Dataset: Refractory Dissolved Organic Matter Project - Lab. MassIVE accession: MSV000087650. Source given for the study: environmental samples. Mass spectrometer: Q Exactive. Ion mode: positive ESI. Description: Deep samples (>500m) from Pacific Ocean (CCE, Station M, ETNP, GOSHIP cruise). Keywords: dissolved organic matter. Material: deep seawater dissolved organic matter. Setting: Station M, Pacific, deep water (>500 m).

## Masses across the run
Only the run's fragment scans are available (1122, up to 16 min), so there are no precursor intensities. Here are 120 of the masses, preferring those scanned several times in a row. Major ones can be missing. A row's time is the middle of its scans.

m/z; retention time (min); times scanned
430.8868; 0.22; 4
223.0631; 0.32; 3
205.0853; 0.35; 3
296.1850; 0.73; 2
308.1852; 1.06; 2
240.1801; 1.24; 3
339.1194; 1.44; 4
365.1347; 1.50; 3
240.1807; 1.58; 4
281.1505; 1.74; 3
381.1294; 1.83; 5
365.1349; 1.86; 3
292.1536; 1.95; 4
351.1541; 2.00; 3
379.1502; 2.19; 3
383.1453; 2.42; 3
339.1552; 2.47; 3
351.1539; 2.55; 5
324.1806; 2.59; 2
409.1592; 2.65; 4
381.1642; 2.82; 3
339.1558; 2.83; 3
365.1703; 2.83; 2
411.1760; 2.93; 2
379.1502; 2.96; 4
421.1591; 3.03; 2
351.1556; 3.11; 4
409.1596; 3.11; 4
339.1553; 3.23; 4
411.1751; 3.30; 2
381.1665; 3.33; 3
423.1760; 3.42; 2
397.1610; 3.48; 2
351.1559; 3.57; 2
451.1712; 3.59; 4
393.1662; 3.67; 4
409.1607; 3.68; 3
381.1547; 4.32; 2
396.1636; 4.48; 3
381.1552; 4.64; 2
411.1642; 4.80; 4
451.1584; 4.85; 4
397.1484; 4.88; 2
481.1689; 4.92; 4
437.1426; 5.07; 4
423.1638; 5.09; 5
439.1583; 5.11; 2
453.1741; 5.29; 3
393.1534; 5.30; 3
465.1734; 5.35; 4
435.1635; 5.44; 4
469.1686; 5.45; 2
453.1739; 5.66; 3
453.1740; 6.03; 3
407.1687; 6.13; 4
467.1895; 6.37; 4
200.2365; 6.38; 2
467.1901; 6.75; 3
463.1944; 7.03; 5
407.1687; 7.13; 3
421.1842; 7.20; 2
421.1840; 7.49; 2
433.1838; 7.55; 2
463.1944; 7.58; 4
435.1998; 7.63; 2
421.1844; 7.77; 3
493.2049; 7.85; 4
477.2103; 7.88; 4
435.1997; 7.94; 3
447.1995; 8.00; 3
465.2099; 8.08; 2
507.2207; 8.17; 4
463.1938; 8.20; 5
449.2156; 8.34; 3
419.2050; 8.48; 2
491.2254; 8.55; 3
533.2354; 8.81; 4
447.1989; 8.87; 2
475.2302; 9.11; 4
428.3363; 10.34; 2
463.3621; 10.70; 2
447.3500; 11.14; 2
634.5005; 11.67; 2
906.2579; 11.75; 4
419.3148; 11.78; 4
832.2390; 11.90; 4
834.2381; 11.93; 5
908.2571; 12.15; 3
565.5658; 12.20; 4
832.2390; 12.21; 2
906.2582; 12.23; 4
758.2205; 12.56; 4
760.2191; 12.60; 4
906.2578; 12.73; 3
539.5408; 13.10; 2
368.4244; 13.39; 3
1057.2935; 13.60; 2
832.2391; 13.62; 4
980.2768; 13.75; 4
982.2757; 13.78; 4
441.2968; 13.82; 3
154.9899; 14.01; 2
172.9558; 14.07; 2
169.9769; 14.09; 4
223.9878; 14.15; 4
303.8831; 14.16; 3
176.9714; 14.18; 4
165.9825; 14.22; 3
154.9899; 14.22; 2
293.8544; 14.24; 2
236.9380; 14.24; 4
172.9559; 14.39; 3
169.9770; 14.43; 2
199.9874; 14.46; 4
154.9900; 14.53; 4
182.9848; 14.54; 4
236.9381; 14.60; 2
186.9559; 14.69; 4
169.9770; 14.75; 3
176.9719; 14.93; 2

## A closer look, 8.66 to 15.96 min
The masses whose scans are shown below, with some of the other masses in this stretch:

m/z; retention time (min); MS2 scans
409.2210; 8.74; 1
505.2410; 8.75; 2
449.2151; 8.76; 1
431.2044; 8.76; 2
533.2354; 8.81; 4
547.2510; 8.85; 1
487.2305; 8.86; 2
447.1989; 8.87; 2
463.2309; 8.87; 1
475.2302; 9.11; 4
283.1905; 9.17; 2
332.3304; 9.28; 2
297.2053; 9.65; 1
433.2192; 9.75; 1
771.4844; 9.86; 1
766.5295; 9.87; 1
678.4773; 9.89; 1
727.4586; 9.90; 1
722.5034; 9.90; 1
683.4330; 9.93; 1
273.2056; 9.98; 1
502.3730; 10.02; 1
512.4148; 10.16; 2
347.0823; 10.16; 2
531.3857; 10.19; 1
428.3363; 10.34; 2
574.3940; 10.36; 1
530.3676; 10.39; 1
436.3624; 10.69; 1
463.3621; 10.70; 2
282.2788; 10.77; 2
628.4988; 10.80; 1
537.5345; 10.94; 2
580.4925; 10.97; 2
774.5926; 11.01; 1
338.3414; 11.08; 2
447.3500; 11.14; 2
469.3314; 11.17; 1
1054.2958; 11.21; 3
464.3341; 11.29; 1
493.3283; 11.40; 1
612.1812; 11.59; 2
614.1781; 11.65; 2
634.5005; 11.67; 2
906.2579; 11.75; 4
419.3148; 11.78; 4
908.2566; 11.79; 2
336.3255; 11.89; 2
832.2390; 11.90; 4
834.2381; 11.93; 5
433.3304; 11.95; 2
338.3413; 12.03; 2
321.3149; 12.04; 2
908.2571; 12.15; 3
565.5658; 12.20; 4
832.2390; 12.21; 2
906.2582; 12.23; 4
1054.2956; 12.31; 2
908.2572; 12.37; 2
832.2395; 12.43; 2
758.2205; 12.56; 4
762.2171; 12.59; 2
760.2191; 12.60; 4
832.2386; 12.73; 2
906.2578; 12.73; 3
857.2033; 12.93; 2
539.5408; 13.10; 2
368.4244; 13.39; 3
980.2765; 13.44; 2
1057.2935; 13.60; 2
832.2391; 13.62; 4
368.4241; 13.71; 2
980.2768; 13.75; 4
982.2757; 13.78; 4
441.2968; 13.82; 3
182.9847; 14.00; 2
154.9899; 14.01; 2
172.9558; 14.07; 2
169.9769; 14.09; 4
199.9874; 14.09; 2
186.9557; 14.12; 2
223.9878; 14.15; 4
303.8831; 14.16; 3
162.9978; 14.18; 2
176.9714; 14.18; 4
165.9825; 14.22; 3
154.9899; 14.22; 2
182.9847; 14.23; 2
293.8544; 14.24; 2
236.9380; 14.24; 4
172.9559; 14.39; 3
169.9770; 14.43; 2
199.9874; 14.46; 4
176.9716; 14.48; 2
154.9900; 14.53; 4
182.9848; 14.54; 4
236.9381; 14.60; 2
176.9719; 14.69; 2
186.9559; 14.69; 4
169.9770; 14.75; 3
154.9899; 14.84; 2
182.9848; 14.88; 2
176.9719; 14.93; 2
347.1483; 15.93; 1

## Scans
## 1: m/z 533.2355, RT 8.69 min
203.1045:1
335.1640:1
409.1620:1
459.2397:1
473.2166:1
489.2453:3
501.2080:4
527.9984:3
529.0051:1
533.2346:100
Neutral losses: CH4O to 501.2080, CO2 to 489.2453. Peaks explained: 501.2080 C25H34NaO9+, 489.2453 C25H38NaO8+, 473.2166 C26H33O8+, 409.1620 C24H25O6+. Tentative composition C26H38NaO10+.

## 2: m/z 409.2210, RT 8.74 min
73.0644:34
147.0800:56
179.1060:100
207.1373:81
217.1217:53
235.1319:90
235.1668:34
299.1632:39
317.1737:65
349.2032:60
Fragments: 317.1737 C19H25O4+, 235.1319 C14H19O3+, 207.1373 C13H19O2+, 179.1060 C11H15O2+. Tentative composition C22H33O7+.
Possible structures for C22H32O7 [M+H]+ (probability): Nigakilactone F, COC1=CC(C)C2CC3OC(=O)CC4C(C)(O)C(OC)C(O)C(C2(C)C1=O)C34C: 0.18; other: 0.82

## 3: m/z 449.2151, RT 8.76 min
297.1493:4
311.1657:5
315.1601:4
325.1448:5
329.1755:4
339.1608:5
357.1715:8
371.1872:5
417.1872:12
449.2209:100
Neutral losses: CH4O to 417.1872. No confident formula. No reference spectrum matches.

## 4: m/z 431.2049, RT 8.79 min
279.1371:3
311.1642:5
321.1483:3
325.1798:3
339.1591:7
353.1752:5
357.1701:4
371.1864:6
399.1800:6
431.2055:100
Tentative composition C24H31O7+. A better scan would help confirm this.
Possible structures for C24H30O7 [M+H]+ (probability): COC(=O)C1CC23OC2C(=O)CCC3(C)C23OC2CC2(C)C(CCC24CCC(=O)O4)C13: 0.16; COC(=O)C1CC2=CC(=O)CCC2(C)C23OC2CC2(C)C(CCC24CC(O)C(=O)O4)C13: 0.14; COC(=O)C1CC2=COC(=O)CCC2(C)C23OC2CC2(C)C(CCC24CCC(=O)O4)C13: 0.03; COC(=O)C1C(O)C2=CC(=O)CCC2(C)C23OC2CC2(C)C(CCC24CCC(=O)O4)C13: 0.03; other: 0.64

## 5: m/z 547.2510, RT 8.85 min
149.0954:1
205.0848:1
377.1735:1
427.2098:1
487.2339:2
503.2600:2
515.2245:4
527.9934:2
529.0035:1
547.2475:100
Neutral losses: CH4O to 515.2245, CO2 to 503.2600. Low-mass fragments fit 149.0954 C10H13O+. No confident formula. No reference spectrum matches.

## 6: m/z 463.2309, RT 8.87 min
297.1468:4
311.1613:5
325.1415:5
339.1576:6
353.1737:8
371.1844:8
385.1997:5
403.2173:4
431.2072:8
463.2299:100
Fragment formulas: 385.1997 C23H29O5+, 371.1844 C22H27O5+, 353.1737 C22H25O4+, 297.1468 C19H21O3+. Tentative composition C25H35O8+.

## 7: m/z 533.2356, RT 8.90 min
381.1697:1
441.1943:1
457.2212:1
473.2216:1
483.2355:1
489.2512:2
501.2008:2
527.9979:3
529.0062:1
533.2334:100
Tentative composition C26H38NaO10+. A better scan would help confirm this.

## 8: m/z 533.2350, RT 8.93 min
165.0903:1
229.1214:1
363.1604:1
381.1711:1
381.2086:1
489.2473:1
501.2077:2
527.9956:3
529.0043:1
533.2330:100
Neutral losses: CH4O to 501.2077. Fragment formulas: 501.2077 C25H34NaO9+, 381.1711 C14H30NaO10+, 363.1604 C14H28NaO9+. Tentative composition C26H38NaO10+.

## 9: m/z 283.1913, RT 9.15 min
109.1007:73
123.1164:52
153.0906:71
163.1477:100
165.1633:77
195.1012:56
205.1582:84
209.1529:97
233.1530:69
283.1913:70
Assigned ions: 209.1529 C13H21O2+, 205.1582 C14H21O+, 165.1633 C12H21+, 163.1477 C12H19+, 153.0906 C9H13O2+, 109.1007 C8H13+. Tentative composition C16H27O4+.

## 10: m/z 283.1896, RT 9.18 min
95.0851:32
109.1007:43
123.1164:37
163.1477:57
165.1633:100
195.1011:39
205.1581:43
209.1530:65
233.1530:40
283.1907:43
Fragment formulas: 233.1530 C15H21O2+, 209.1530 C13H21O2+, 205.1581 C14H21O+, 165.1633 C12H21+, 163.1477 C12H19+, 109.1007 C8H13+. Ion C16H27O4+, likely [M+H]+ of C16H26O4; structure open.

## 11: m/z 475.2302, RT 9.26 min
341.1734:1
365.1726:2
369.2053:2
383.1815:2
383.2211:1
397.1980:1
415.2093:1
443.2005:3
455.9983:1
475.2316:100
Neutral losses: C2H4O2 to 415.2093. Tentative composition C26H35O8+. A better scan would help confirm this.
Possible structures for C26H34O8 [M+H]+ (probability): Terreustoxin E, C=C1CC2C3(C)CCC(=O)C(C)(C)C3C(=O)C(O)C2(C)C2(C(=O)OC)C(=O)C(C)OC(=O)C12C: 0.06; Terretonin D, C=C1CC2C3(C)CCC(=O)C(C)(C)C3C(=O)C(O)C2(C)C2C(=O)OC(C)(C(=O)OC)C(=O)C12C: 0.05; other: 0.89

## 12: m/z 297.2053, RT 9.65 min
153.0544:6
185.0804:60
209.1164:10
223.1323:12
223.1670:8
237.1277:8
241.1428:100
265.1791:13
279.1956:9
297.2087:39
Assigned ions: 241.1428 C13H21O4+, 185.0804 C9H13O4+. Tentative composition C17H29O4+.

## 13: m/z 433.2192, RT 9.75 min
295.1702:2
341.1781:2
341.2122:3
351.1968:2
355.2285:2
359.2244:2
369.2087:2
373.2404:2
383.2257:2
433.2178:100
Tentative composition C22H34NaO7+. This ion alone may not settle the call.

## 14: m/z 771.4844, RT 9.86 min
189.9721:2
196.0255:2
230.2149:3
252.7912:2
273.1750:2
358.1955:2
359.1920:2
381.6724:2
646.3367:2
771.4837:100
Composition C39H72NaO13+; not identified further. This ion alone may not settle the call.

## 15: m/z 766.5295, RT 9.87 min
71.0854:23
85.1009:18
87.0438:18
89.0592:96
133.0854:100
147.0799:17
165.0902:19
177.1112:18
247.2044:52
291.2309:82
Assigned product ions: 291.2309 C19H31O2+, 247.2044 C17H27O+, 165.0902 C10H13O2+, 133.0854 C6H13O3+, 89.0592 C4H9O2+, 71.0854 C5H11+. [M+NH4]+ of C39H72O13; a weak lead is CCCCCCCCCc1ccc(OCCOCCOCCOCCOCCOCCOCCOCCOCCOCCOCCOCCO)cc1 or something close to it.
Possible structures for C39H72O13 [M+NH4]+ (probability): CCCCCCCCCc1ccc(OCCOCCOCCOCCOCCOCCOCCOCCOCCOCCOCCOCCO)cc1: 0.33; CCCCCCC(C)(C)c1ccc(OCCOCCOCCOCCOCCOCCOCCOCCOCCOCCOCCOCCO)cc1: 0.04; other: 0.63

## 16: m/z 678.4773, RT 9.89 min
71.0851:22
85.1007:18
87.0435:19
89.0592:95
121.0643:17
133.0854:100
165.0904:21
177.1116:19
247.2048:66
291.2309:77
Peaks explained: 291.2309 C19H31O2+, 133.0854 C6H13O3+, 89.0592 C4H9O2+. [M+NH4]+ of C35H64O11; a weak lead is CCCCCCCCCc1ccc(OCCOCCOCCOCCOCCOCCOCCOCCOCCOCCO)cc1 or something close to it. Class: Phenol ethers.
Possible structures for C35H64O11 [M+NH4]+ (probability): CCCCCCCCCc1ccc(OCCOCCOCCOCCOCCOCCOCCOCCOCCOCCO)cc1: 0.18; CCCCCCC(C)(C)c1ccc(OCCOCCOCCOCCOCCOCCOCCOCCOCCOCCO)cc1: 0.14; CC(C)CC(C)CC(C)c1ccc(OCCOCCOCCOCCOCCOCCOCCOCCOCCOCCO)cc1: 0.06; other: 0.62

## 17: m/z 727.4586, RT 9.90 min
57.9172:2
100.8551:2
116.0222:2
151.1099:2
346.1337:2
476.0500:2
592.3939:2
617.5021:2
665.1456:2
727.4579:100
Composition C37H68NaO12+; not identified further. This ion alone may not settle the call.

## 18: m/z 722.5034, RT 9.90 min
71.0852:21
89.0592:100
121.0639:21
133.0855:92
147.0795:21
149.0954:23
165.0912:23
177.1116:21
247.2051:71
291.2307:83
Fragments: 291.2307 C19H31O2+, 247.2051 C17H27O+, 133.0855 C6H13O3+, 89.0592 C4H9O2+. [M+NH4]+ of C37H68O12; a weak lead is CCCCCCCCCc1ccc(OCCOCCOCCOCCOCCOCCOCCOCCOCCOCCOCCO)cc1 or something close to it.
Possible structures for C37H68O12 [M+NH4]+ (probability): CCCCCCCCCc1ccc(OCCOCCOCCOCCOCCOCCOCCOCCOCCOCCOCCO)cc1: 0.37; CCCCCCC(C)(C)c1ccc(OCCOCCOCCOCCOCCOCCOCCOCCOCCOCCOCCO)cc1: 0.11; CCC(C)CCC(CC)c1ccc(OCCOCCOCCOCCOCCOCCOCCOCCOCCOCCOCCO)cc1: 0.06; other: 0.46

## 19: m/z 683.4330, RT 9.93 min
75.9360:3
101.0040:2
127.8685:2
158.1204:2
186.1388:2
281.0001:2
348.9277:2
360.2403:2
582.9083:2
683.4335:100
Elutes with scan 16, and together they fit one molecule, C35H64O11, as [M+NH4]+ there and [M+Na]+ here. That would make the ion C35H64NaO11+.

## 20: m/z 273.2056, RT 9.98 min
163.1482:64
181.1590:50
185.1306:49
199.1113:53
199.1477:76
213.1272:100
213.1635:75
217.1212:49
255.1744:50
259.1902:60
Composition C15H29O4+; not identified further. A better scan would help confirm this.

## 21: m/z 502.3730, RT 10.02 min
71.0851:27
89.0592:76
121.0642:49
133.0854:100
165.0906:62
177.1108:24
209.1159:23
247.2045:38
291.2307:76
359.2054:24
Ion C27H52NO7+, likely [M+NH4]+ of C27H48O7; structure open.
Possible structures for C27H48O7 [M+NH4]+ (probability): CCCCCCC(C)(C)c1ccc(OCCOCCOCCOCCOCCOCCO)cc1: 0.21; CCCCCCCCCc1ccc(OCCOCCOCCOCCOCCOCCO)cc1: 0.14; other: 0.65

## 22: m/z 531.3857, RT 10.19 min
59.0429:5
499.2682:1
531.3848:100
Composition C27H56NaO8+; not identified further. This ion alone may not settle the call.

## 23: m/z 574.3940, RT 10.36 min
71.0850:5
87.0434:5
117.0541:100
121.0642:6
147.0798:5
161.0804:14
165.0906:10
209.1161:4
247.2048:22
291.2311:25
Fragments: 291.2311 C19H31O2+, 117.0541 C5H9O3+. [M+NH4]+ of C30H52O9; a weak lead is CCCCCCCCCc1ccc(OCCOCCOCCOCCOCCOCCOCC(=O)OC)cc1 or something close to it. Class: Phenol ethers.
Possible structures for C30H52O9 [M+NH4]+ (probability): CCCCCCCCCc1ccc(OCCOCCOCCOCCOCCOCCOCC(=O)OC)cc1: 0.41; CCCCCCCCCc1ccc(OCCOCCOCCOCCOCCOCCOCCC(=O)O)cc1: 0.19; other: 0.40

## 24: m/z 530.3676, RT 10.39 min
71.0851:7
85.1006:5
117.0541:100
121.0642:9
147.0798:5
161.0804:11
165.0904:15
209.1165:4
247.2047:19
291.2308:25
Fragment formulas: 291.2308 C19H31O2+, 247.2047 C17H27O+, 165.0904 C10H13O2+, 161.0804 C7H13O4+, 121.0642 C8H9O+, 117.0541 C5H9O3+. [M+NH4]+ of C28H48O8; a weak lead is CCCCCCCCCc1ccc(OCCOCCOCCOCCOCCOCC(=O)OC)cc1 or something close to it.
Possible structures for C28H48O8 [M+NH4]+ (probability): CCCCCCCCCc1ccc(OCCOCCOCCOCCOCCOCC(=O)OC)cc1: 0.27; CCCCCCC(C)(C)c1ccc(OCCOCCOCCOCCOCCOCC(=O)OC)cc1 (in silico): 0.09; other: 0.64

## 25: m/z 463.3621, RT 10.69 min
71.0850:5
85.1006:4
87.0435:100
Peaks explained: 87.0435 C4H7O2+, 85.1006 C6H13+, 71.0850 C5H11+. Tentative composition C25H51O7+.

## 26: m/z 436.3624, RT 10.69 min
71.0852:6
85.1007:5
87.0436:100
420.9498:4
Tentative composition C23H50NO6+. This ion alone may not settle the call.

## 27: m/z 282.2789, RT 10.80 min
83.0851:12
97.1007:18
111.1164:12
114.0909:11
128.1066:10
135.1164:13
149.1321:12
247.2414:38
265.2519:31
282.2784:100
Neutral losses: NH3 to 265.2519, H2O + NH3 to 247.2414. Assigned ions: 265.2519 C18H33O+, 247.2414 C18H31+. A weak lead: FA 18:1 amide, C18H35NO, [M+H]+.

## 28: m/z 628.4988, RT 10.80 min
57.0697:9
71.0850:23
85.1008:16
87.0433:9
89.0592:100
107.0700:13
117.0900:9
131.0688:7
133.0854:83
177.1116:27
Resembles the [M+NH4]+ spectrum of Polidocanol (CCCCCCCCCCCCOCCOCCOCCOCCOCCOCCOCCOCCOCCO, m/z 600.4681); the precursor differs by +C2H4. That gives C32H66O10 ([M+NH4]+). The formula is firmer than the structure.

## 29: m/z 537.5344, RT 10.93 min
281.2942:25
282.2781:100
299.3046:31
Assigned product ions: 299.3046 C18H39N2O+, 282.2781 C18H36NO+, 281.2942 C18H37N2+. Likely N-[2-(hexadecanoylamino)ethyl]hexadecanamide, CCCCCCCCCCCCCCCC(=O)NCCNC(=O)CCCCCCCCCCCCCCC or a close isomer (C34H68N2O2, [M+H]+). Class: Fatty Acyls.

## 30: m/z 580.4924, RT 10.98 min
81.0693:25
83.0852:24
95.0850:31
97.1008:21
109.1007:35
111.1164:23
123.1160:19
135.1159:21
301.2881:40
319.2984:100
Assigned ions: 319.2984 C22H39O+, 301.2881 C22H37+, 109.1007 C8H13+. Tentative composition C35H66NO5+.

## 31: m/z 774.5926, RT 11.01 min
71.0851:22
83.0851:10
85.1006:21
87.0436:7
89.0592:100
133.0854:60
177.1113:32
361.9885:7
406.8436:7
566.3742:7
Ion C39H84NO13+, likely [M+NH4]+ of C39H80O13; structure open.
Possible structures for C39H80O13 [M+NH4]+ (probability): CCCCCCCCCCCCCCCOCCOCCOCCOCCOCCOCCOCCOCCOCCOCCOCCOCCO: 0.49; other: 0.51

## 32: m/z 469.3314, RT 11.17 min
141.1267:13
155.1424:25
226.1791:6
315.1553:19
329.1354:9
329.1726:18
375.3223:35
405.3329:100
Low-mass fragments fit 155.1424 C10H19O+, 141.1267 C9H17O+. No confident formula. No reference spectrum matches.

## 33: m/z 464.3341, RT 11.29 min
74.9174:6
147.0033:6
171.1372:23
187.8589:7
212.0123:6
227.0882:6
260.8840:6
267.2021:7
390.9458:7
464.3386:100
Low-mass fragments fit 171.1372 C10H19O2+. No confident formula. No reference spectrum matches.

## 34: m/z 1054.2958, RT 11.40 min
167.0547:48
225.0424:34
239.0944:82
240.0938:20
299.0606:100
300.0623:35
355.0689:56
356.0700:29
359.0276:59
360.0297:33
Reads as siloxane background ion.

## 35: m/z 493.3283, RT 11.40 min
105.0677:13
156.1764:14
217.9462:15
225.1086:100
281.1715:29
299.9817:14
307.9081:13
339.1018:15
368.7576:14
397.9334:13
Peaks explained: 281.1715 C14H26NaO4+, 225.1086 C10H18NaO4+. Tentative composition C30H46NaO4+.

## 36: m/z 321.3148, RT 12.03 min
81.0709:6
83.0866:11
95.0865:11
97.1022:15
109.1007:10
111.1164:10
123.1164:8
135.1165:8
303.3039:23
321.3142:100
Assigned product ions: 303.3039 C22H39+, 111.1164 C8H15+. Composition C22H41O+; not identified further.

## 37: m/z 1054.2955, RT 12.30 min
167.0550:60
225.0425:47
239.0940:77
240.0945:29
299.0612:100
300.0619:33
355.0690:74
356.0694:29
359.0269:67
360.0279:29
Reads as siloxane background ion.

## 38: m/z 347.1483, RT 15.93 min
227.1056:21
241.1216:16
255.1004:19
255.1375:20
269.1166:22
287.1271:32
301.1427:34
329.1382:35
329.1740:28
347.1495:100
Ion C19H23O6+, likely [M+H]+ of C19H22O6; structure open.

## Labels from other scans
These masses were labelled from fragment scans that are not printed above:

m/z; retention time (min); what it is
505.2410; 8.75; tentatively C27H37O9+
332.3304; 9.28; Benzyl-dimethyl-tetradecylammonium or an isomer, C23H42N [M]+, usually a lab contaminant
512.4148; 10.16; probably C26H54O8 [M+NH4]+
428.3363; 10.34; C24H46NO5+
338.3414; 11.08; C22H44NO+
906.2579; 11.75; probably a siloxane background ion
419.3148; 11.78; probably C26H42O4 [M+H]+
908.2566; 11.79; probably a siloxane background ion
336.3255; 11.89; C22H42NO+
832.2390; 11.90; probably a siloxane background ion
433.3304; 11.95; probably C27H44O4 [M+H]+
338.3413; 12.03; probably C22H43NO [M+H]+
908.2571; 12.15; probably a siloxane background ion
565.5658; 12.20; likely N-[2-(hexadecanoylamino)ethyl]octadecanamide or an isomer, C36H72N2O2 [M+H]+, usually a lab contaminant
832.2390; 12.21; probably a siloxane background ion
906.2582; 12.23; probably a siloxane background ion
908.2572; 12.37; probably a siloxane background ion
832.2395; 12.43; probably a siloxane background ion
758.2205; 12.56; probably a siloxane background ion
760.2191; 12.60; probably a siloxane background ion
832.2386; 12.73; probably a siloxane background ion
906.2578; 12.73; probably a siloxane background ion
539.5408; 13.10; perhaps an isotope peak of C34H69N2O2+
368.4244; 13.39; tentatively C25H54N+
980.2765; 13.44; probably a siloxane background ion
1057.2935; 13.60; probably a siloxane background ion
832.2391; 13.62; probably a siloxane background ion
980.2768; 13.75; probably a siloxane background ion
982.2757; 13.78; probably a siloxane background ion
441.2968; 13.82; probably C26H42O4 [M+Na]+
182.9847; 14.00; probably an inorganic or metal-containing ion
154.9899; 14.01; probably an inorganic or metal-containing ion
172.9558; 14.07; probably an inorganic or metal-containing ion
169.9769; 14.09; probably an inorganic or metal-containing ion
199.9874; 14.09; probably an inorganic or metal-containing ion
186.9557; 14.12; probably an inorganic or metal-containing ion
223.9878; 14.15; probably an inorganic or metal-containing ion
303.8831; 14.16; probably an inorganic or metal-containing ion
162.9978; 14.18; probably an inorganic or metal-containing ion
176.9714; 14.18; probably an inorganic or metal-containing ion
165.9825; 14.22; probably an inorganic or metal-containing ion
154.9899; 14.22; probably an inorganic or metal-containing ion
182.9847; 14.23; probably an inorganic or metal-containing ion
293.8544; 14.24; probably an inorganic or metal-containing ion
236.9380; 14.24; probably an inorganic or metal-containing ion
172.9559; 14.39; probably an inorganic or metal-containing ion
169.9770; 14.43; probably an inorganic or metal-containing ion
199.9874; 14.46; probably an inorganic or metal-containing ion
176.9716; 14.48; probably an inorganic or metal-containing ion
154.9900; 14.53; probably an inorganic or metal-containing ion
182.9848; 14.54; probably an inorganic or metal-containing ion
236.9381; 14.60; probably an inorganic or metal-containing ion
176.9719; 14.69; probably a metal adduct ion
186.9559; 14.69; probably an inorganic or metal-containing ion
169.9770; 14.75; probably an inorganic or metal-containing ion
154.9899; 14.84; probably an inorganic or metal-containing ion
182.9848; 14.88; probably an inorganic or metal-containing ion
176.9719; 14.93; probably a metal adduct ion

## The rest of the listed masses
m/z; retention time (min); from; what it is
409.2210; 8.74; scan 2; tentatively C22H33O7+
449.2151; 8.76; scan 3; unassigned
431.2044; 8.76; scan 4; tentatively C24H31O7+
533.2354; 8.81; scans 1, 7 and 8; tentatively C26H38NaO10+
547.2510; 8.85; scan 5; unassigned
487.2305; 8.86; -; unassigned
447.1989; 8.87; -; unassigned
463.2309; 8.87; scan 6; tentatively C25H35O8+
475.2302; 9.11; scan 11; tentatively C26H35O8+
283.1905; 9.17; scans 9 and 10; probably C16H26O4 [M+H]+
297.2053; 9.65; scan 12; tentatively C17H29O4+
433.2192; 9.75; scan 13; tentatively C22H34NaO7+
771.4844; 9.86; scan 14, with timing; probably [M+Na]+ of the molecule that gives 766.5295 (C39H72O13), usually a lab contaminant
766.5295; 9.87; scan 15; tentatively CCCCCCCCCc1ccc(OCCOCCOCCOCCOCCOCCOCCOCCOCCOCCOCCOCCO)cc1 or an isomer, C39H72O13 [M+NH4]+, usually a lab contaminant
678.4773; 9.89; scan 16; tentatively CCCCCCCCCc1ccc(OCCOCCOCCOCCOCCOCCOCCOCCOCCOCCO)cc1 or an isomer, C35H64O11 [M+NH4]+, usually a lab contaminant
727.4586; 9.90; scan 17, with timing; probably [M+Na]+ of the molecule that gives 722.5034 (C37H68O12), usually a lab contaminant
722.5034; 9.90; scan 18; tentatively CCCCCCCCCc1ccc(OCCOCCOCCOCCOCCOCCOCCOCCOCCOCCOCCO)cc1 or an isomer, C37H68O12 [M+NH4]+, usually a lab contaminant
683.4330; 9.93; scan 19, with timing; probably [M+Na]+ of the molecule that gives 678.4773 (C35H64O11), usually a lab contaminant
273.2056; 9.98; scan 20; probably C15H29O4+
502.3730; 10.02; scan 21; probably C27H48O7 [M+NH4]+, in a PEG-type series, so probably a contaminant
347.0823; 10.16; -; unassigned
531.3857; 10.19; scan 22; probably C27H56NaO8+
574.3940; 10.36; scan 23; tentatively CCCCCCCCCc1ccc(OCCOCCOCCOCCOCCOCCOCC(=O)OC)cc1 or an isomer, C30H52O9 [M+NH4]+, usually a lab contaminant
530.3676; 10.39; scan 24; tentatively CCCCCCCCCc1ccc(OCCOCCOCCOCCOCCOCC(=O)OC)cc1 or an isomer, C28H48O8 [M+NH4]+, usually a lab contaminant
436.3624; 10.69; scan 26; tentatively C23H50NO6+
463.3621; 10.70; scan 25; tentatively C25H51O7+
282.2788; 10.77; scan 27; tentatively FA 18:1 amide, C18H35NO [M+H]+, usually a lab contaminant
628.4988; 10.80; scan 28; probably C32H66O10 [M+NH4]+
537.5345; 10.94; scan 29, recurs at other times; likely N-[2-(hexadecanoylamino)ethyl]hexadecanamide or an isomer, C34H68N2O2 [M+H]+, usually a lab contaminant (perhaps background, or a peak's tail)
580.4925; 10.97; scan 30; tentatively C35H66NO5+
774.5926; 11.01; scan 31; probably C39H80O13 [M+NH4]+
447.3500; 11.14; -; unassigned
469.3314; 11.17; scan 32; unassigned
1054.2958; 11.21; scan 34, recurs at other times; probably a siloxane background ion (perhaps background, or a peak's tail)
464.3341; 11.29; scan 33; unassigned
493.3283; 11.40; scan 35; tentatively C30H46NaO4+
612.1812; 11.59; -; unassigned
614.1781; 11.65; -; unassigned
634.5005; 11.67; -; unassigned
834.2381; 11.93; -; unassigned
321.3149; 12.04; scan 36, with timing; probably [M+H-NH3]+ of the molecule that gives 338.3413 (C22H43NO)
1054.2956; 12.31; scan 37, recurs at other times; probably a siloxane background ion (perhaps background, or a peak's tail)
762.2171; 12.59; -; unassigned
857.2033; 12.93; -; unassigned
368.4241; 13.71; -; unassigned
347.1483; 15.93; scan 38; probably C19H22O6 [M+H]+

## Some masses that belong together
- At 9.87 min, 2 masses probably come from one molecule, tentatively CCCCCCCCCc1ccc(OCCOCCOCCOCCOCCOCCOCCOCCOCCOCCOCCOCCO)cc1 or an isomer (C39H72O13), usually a lab contaminant: 766.5295 [M+NH4]+ and 771.4844 [M+Na]+.
- At 9.89 min, 2 masses probably come from one molecule, tentatively CCCCCCCCCc1ccc(OCCOCCOCCOCCOCCOCCOCCOCCOCCOCCO)cc1 or an isomer (C35H64O11), usually a lab contaminant: 678.4773 [M+NH4]+ and 683.4330 [M+Na]+.
- At 9.90 min, 2 masses probably come from one molecule, tentatively CCCCCCCCCc1ccc(OCCOCCOCCOCCOCCOCCOCCOCCOCCOCCOCCO)cc1 or an isomer (C37H68O12), usually a lab contaminant: 722.5034 [M+NH4]+ and 727.4586 [M+Na]+.
- At 12.03 min, 2 masses probably come from one molecule, C22H43NO: 338.3413 [M+H]+ and 321.3149 [M+H-NH3]+.